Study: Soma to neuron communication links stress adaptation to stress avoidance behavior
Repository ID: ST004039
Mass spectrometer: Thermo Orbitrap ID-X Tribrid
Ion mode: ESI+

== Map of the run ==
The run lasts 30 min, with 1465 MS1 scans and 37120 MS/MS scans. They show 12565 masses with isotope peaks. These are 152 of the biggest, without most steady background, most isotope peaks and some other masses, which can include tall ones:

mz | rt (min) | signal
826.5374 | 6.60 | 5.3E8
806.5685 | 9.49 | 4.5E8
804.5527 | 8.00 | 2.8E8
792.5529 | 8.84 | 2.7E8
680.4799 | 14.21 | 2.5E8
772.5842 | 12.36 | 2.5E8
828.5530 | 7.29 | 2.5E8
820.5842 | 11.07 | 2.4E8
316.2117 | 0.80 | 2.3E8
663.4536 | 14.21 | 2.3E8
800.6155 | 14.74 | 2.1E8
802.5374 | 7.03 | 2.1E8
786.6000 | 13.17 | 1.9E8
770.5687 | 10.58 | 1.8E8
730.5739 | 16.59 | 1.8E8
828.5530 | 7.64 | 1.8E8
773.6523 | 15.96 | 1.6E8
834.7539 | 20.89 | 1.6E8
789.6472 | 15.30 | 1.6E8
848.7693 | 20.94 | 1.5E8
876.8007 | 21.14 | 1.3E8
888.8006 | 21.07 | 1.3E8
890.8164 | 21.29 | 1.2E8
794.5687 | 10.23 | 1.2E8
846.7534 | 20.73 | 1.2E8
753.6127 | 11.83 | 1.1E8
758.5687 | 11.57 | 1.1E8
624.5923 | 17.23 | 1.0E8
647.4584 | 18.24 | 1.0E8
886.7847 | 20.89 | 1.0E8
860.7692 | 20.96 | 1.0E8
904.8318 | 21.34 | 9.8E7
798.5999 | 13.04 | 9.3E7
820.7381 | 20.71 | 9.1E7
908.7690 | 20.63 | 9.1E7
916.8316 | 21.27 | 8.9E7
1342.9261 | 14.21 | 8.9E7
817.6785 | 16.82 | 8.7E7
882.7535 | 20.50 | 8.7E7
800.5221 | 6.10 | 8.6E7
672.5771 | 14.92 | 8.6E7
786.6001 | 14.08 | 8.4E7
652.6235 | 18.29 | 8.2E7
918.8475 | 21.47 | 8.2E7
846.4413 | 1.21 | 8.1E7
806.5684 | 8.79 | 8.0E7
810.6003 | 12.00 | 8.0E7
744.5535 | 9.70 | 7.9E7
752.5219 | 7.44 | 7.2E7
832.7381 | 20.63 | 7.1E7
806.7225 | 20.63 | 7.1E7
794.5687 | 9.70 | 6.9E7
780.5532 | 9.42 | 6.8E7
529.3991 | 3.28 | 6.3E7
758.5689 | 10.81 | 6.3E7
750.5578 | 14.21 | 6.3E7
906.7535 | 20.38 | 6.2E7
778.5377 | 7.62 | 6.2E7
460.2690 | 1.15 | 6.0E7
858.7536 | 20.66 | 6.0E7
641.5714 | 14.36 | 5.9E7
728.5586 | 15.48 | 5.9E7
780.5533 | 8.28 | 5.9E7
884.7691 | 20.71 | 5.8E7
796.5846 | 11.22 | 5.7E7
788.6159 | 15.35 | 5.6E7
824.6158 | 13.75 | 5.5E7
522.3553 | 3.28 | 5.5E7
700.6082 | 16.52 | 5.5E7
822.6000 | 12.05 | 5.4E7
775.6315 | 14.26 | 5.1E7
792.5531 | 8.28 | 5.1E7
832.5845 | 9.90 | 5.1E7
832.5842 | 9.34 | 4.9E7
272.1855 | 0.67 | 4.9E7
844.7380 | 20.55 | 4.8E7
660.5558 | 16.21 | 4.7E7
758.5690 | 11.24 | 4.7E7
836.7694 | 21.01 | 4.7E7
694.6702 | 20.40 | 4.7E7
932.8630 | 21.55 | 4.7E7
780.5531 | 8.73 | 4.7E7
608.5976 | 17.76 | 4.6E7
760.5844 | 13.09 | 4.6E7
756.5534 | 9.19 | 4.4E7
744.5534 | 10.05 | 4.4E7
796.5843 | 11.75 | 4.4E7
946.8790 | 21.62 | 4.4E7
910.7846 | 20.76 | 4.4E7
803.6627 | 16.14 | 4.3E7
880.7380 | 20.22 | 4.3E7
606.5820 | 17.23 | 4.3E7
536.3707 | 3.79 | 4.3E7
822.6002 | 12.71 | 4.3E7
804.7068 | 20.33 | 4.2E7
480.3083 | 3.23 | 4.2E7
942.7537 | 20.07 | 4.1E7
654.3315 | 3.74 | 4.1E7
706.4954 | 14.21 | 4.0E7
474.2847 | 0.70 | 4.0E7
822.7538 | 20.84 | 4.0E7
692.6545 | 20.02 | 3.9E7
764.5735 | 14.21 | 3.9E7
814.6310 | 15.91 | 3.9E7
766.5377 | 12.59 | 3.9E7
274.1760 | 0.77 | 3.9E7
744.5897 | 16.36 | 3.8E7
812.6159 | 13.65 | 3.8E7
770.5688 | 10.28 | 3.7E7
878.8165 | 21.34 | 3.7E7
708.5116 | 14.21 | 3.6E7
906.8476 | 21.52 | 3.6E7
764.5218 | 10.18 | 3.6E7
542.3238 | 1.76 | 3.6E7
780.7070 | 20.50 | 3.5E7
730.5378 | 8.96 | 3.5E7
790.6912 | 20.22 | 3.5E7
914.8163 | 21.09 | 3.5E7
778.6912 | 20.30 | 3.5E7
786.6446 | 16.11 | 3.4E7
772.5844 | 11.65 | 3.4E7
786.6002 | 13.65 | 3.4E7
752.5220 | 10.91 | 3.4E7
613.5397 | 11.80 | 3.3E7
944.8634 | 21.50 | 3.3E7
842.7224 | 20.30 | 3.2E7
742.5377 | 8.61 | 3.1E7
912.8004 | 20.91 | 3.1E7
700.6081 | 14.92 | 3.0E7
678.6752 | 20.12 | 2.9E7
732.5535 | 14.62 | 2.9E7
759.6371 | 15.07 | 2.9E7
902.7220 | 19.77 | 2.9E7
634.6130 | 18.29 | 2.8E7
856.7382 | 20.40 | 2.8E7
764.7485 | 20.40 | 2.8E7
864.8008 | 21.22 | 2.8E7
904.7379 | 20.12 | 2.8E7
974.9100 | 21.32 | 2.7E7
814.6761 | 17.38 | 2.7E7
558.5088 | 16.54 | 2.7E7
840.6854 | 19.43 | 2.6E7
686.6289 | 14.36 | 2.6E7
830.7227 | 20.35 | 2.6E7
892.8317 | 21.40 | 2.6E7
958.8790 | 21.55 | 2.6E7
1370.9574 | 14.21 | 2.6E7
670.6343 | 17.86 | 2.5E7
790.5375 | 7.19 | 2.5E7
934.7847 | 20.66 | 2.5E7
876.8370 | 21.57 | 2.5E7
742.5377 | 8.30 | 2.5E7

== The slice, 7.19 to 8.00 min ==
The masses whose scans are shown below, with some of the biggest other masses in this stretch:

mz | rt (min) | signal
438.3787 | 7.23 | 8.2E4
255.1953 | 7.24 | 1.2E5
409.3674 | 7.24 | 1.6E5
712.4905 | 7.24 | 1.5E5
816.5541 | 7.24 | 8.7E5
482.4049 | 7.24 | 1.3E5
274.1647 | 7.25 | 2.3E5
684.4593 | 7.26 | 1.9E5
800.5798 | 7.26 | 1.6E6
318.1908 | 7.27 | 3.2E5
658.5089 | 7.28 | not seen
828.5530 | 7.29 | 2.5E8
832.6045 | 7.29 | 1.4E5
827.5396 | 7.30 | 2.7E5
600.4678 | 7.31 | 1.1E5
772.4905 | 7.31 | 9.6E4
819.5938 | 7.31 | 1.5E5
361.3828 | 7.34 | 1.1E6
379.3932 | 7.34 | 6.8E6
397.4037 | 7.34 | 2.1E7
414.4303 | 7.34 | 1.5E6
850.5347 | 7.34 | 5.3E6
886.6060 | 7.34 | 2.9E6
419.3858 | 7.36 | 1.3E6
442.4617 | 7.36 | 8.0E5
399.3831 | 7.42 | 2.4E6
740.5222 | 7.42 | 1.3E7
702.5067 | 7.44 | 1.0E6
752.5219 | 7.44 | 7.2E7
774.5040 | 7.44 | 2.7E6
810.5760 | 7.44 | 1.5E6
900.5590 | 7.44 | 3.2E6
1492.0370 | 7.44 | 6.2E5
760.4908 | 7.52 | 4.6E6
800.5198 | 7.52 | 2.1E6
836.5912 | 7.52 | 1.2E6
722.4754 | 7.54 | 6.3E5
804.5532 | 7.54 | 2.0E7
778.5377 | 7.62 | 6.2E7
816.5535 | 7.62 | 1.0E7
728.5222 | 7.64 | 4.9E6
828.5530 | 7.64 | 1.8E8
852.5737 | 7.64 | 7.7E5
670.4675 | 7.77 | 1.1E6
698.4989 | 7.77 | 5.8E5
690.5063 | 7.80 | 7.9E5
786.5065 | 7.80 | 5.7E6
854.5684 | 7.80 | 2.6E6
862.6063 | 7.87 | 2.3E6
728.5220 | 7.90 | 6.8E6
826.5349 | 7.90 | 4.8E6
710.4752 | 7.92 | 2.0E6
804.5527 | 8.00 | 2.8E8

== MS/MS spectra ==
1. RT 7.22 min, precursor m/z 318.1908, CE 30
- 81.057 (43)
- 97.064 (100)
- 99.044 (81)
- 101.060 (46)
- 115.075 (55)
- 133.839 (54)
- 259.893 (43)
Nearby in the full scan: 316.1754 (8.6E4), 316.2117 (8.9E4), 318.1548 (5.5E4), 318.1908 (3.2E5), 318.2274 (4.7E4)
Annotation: Tentative composition C15H28NO6+. A better scan would help confirm this. (p = 0.87).
Peak assignments:
115.075: C6H11O2+
101.060: C5H9O2+
99.044: C5H7O2+
97.064: C6H9O+

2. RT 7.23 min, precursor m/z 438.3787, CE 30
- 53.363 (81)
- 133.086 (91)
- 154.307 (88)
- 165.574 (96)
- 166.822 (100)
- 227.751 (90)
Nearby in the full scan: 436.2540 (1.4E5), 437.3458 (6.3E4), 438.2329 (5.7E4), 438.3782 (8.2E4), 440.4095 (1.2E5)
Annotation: Tentative composition C23H52NO6+. A better scan would help confirm this. Much of the strong signal is not assigned to this ion.

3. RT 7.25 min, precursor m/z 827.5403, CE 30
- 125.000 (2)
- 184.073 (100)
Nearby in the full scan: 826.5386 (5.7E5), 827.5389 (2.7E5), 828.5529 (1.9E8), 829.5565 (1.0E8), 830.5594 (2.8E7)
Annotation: [M+H]+ of PC 40:10, C48H76NO8P. What was isolated is the M+1 isotope of that ion. (p = 0.91)

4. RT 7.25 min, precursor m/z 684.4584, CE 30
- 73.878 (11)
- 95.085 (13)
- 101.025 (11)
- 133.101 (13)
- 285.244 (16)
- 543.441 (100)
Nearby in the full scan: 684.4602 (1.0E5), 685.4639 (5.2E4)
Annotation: Level 3: PE 32:4 | C37H66NO8P | [M+H]+. Sum composition; the individual chains are not resolved.
Peak assignments:
285.244: C20H31N+•
133.101: C10H13+
95.085: C7H11+

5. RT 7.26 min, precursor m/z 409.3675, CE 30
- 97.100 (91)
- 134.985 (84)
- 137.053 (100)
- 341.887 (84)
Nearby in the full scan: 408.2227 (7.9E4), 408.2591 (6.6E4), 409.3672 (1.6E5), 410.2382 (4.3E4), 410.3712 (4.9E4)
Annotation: Tentative composition C26H49O3+. This ion alone may not settle the call. Much of the strong signal is not assigned to this ion.

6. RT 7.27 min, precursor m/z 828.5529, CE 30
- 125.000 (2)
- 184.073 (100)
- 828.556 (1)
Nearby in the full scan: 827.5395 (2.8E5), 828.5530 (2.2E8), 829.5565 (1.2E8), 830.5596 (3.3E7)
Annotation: C48H79NO8P+; most likely C48H78NO8P as [M+H]+. No structure assigned. (p = 0.99). Likely class: Glycerophospholipids.
Peak assignments:
828.556: C48H79NO8P+ (precursor)
184.073: C5H15NO4P+

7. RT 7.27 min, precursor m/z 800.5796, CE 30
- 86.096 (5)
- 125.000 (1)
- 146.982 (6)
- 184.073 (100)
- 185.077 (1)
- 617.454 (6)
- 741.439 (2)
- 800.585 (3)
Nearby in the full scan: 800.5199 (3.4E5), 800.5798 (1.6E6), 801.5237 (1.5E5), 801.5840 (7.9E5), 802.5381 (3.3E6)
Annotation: C44H83NO9P+; most likely C44H82NO9P as [M+H]+. No structure assigned. (p = 0.74). Likely class: Glycerophospholipids.
Peak assignments:
800.585: C44H83NO9P+ (precursor)
617.454: C34H66O7P+
184.073: C5H15NO4P+
86.096: C5H12N+

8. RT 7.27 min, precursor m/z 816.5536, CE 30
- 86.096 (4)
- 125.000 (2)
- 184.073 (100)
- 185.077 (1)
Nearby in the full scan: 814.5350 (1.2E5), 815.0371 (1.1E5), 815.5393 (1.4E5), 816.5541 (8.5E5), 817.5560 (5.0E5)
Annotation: Tentative composition C47H79NO8P+.
Peak assignments:
184.073: C5H15NO4P+

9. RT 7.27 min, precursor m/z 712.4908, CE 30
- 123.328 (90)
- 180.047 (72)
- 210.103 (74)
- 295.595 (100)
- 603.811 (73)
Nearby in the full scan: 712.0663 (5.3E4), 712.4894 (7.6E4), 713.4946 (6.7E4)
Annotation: Tentative composition C39H71NO8P+. A better scan would help confirm this. Much of the strong signal is not assigned to this ion.

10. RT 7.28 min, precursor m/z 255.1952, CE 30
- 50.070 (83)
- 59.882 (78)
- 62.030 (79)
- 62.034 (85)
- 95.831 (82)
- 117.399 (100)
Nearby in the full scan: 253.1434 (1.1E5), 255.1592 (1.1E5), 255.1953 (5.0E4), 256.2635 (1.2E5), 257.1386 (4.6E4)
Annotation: Tentative composition C15H27O3+. Much of the strong signal is not assigned to this ion. The spectrum may be mixed.

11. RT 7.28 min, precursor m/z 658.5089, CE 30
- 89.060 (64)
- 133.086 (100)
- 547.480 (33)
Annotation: Tentative composition C33H72NO11+. (p = 0.82).
Peak assignments:
133.086: C6H13O3+
89.060: C4H9O2+

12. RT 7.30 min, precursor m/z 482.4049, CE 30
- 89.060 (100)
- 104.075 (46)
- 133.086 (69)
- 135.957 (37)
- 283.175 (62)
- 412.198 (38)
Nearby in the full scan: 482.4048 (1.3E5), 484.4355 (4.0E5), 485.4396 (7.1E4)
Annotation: C25H56NO7+; most likely C25H52O7 as [M+NH4]+. No structure assigned. (p = 0.94). Likely class: Organooxygen compounds.
Peak assignments:
283.175: C12H27O7+

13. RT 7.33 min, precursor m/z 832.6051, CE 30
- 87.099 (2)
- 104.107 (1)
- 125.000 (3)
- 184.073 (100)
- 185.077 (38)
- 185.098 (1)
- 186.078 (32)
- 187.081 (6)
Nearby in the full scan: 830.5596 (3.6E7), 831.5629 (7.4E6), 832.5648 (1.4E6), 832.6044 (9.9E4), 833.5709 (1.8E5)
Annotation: Tentatively the lipid PS 39:1 (C45H86NO10P, [M+H]+). A better scan would help confirm this. (p = 0.67) The spectrum may be mixed.
Peak assignments:
184.073: C5H15NO4P+

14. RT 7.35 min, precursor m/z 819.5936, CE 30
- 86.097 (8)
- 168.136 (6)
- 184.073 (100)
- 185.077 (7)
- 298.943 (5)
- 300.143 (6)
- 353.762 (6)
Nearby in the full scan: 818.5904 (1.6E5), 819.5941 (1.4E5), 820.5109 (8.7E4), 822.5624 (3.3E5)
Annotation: Tentatively the lipid PC 36:2;O2 (C44H84NO10P, [M+H]+). What was isolated is the M+1 isotope of that ion. (p = 0.69)

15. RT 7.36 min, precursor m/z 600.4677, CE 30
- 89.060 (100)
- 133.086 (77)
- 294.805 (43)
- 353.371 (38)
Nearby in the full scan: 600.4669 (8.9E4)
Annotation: [M+NH4]+ of C30H62O10: Polidocanol, CCCCCCCCCCCCOCCOCCOCCOCCOCCOCCOCCOCCOCCO, or an isomer much like it. (p = 0.96). Likely class: Organooxygen compounds.
Possible structures for C30H62O10 [M+NH4]+ (probability):
0.49 Polidocanol, CCCCCCCCCCCCOCCOCCOCCOCCOCCOCCOCCOCCOCCO
0.12 CCCCCCOCCOCCOCCOCCOCCOCCOCCOCCOCCOCCCCCC
0.10 CCCCCCCOCCOCCOCCOCCOCCOCCOCCOCCOCCOCCCCC
0.29 something else
Peak assignments:
133.086: C6H13O3+
89.060: C4H9O2+

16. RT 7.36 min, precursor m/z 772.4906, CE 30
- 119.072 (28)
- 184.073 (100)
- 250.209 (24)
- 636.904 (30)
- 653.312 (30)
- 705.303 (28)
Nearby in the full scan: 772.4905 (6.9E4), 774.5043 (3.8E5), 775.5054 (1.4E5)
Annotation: Tentative composition C42H72NNaO8P+. This ion alone may not settle the call.

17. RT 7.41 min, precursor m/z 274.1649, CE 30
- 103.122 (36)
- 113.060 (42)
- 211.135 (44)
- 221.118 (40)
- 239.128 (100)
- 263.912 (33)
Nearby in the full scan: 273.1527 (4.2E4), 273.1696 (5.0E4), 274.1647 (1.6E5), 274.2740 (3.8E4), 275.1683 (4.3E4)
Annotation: Tentative composition C13H24NO5+. A better scan would help confirm this.

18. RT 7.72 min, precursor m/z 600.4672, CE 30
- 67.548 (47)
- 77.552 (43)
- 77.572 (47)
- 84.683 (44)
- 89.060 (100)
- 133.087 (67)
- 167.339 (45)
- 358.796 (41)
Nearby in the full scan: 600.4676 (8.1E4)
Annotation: [M+NH4]+ of C30H62O10; a weak lead is Polidocanol, CCCCCCCCCCCCOCCOCCOCCOCCOCCOCCOCCOCCOCCO or something close to it. Much of the strong signal is not assigned to this ion.

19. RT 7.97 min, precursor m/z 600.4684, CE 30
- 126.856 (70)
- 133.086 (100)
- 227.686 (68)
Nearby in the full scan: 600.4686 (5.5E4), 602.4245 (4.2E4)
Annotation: Composition C30H66NO10+; not identified further. A better scan would help confirm this. Much of the strong signal is not assigned to this ion.

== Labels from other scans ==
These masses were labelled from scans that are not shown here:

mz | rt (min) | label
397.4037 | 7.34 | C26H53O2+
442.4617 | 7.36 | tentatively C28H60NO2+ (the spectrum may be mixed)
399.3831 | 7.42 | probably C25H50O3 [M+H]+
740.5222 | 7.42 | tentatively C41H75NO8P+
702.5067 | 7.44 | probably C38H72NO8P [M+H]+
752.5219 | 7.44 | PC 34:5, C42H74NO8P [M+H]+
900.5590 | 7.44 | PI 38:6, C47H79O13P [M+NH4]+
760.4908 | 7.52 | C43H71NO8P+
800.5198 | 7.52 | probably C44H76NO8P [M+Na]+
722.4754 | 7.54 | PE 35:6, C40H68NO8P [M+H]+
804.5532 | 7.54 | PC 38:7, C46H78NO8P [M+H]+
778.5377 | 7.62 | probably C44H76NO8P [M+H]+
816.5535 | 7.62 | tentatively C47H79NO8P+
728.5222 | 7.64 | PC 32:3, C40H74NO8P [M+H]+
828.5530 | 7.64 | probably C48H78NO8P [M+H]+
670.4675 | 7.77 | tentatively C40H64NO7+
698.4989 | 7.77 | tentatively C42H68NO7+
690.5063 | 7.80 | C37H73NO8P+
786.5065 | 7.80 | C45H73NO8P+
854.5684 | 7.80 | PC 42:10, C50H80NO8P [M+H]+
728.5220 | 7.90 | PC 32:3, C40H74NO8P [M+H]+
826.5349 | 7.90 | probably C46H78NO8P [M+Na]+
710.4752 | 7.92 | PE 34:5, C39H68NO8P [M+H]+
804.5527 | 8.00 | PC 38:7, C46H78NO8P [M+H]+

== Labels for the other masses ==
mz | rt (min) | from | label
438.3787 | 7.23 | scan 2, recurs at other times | tentatively C23H52NO6+ (the spectrum may be mixed) (perhaps background, or a peak's tail)
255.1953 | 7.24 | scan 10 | tentatively C15H27O3+ (the spectrum may be mixed)
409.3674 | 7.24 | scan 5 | tentatively C26H49O3+ (the spectrum may be mixed)
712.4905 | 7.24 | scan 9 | tentatively C39H71NO8P+ (the spectrum may be mixed)
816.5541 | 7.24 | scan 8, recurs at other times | tentatively C47H79NO8P+ (perhaps background, or a peak's tail)
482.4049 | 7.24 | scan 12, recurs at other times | probably C25H52O7 [M+NH4]+ (perhaps background, or a peak's tail)
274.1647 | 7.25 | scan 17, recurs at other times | tentatively C13H24NO5+ (perhaps background, or a peak's tail)
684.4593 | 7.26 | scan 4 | PE 32:4, C37H66NO8P [M+H]+
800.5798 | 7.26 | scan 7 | probably C44H82NO9P [M+H]+
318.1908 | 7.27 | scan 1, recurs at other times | tentatively C15H28NO6+ (perhaps background, or a peak's tail)
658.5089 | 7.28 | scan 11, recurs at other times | tentatively C33H72NO11+ (not in the survey scan, so doubtful) (perhaps background, or a peak's tail)
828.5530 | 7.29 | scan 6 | probably C48H78NO8P [M+H]+
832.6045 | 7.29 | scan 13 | tentatively PS 39:1, C45H86NO10P [M+H]+ (the spectrum may be mixed)
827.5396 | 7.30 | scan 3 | perhaps an isotope peak of C48H77NO8P+
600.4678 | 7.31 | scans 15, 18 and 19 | Polidocanol or an isomer, C30H62O10 [M+NH4]+, usually a lab contaminant
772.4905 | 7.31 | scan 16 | tentatively C42H72NNaO8P+
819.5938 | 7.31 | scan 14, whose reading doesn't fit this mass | unknown
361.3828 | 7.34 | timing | probably [M+H-2H2O]+ of the molecule that gives 397.4037 (C26H52O2)
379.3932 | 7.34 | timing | probably [M+H-H2O]+ of the molecule that gives 397.4037 (C26H52O2)
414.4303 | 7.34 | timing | probably [M+NH4]+ of the molecule that gives 397.4037 (C26H52O2)
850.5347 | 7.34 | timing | probably [M+Na]+ of the molecule that gives 828.5530 (C48H78NO8P)
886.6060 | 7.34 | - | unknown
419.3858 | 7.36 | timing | probably [M+Na]+ of the molecule that gives 397.4037 (C26H52O2)
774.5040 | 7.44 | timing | probably [M+Na]+ of the molecule that gives 752.5219 (PC 34:5)
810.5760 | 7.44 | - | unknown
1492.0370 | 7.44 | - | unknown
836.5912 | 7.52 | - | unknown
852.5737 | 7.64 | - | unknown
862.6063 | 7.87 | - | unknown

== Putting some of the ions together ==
- At 7.29 min, 2 masses probably come from one molecule, C48H78NO8P: 828.5530 [M+H]+ and 850.5347 [M+Na]+.
- At 7.34 min, 5 masses probably come from one molecule, C26H52O2: 397.4037 [M+H]+, 419.3858 [M+Na]+, 414.4303 [M+NH4]+, 379.3932 [M+H-H2O]+ and 361.3828 [M+H-2H2O]+.
- At 7.44 min, 2 masses probably come from one molecule, PC 34:5 (C42H74NO8P): 752.5219 [M+H]+ and 774.5040 [M+Na]+.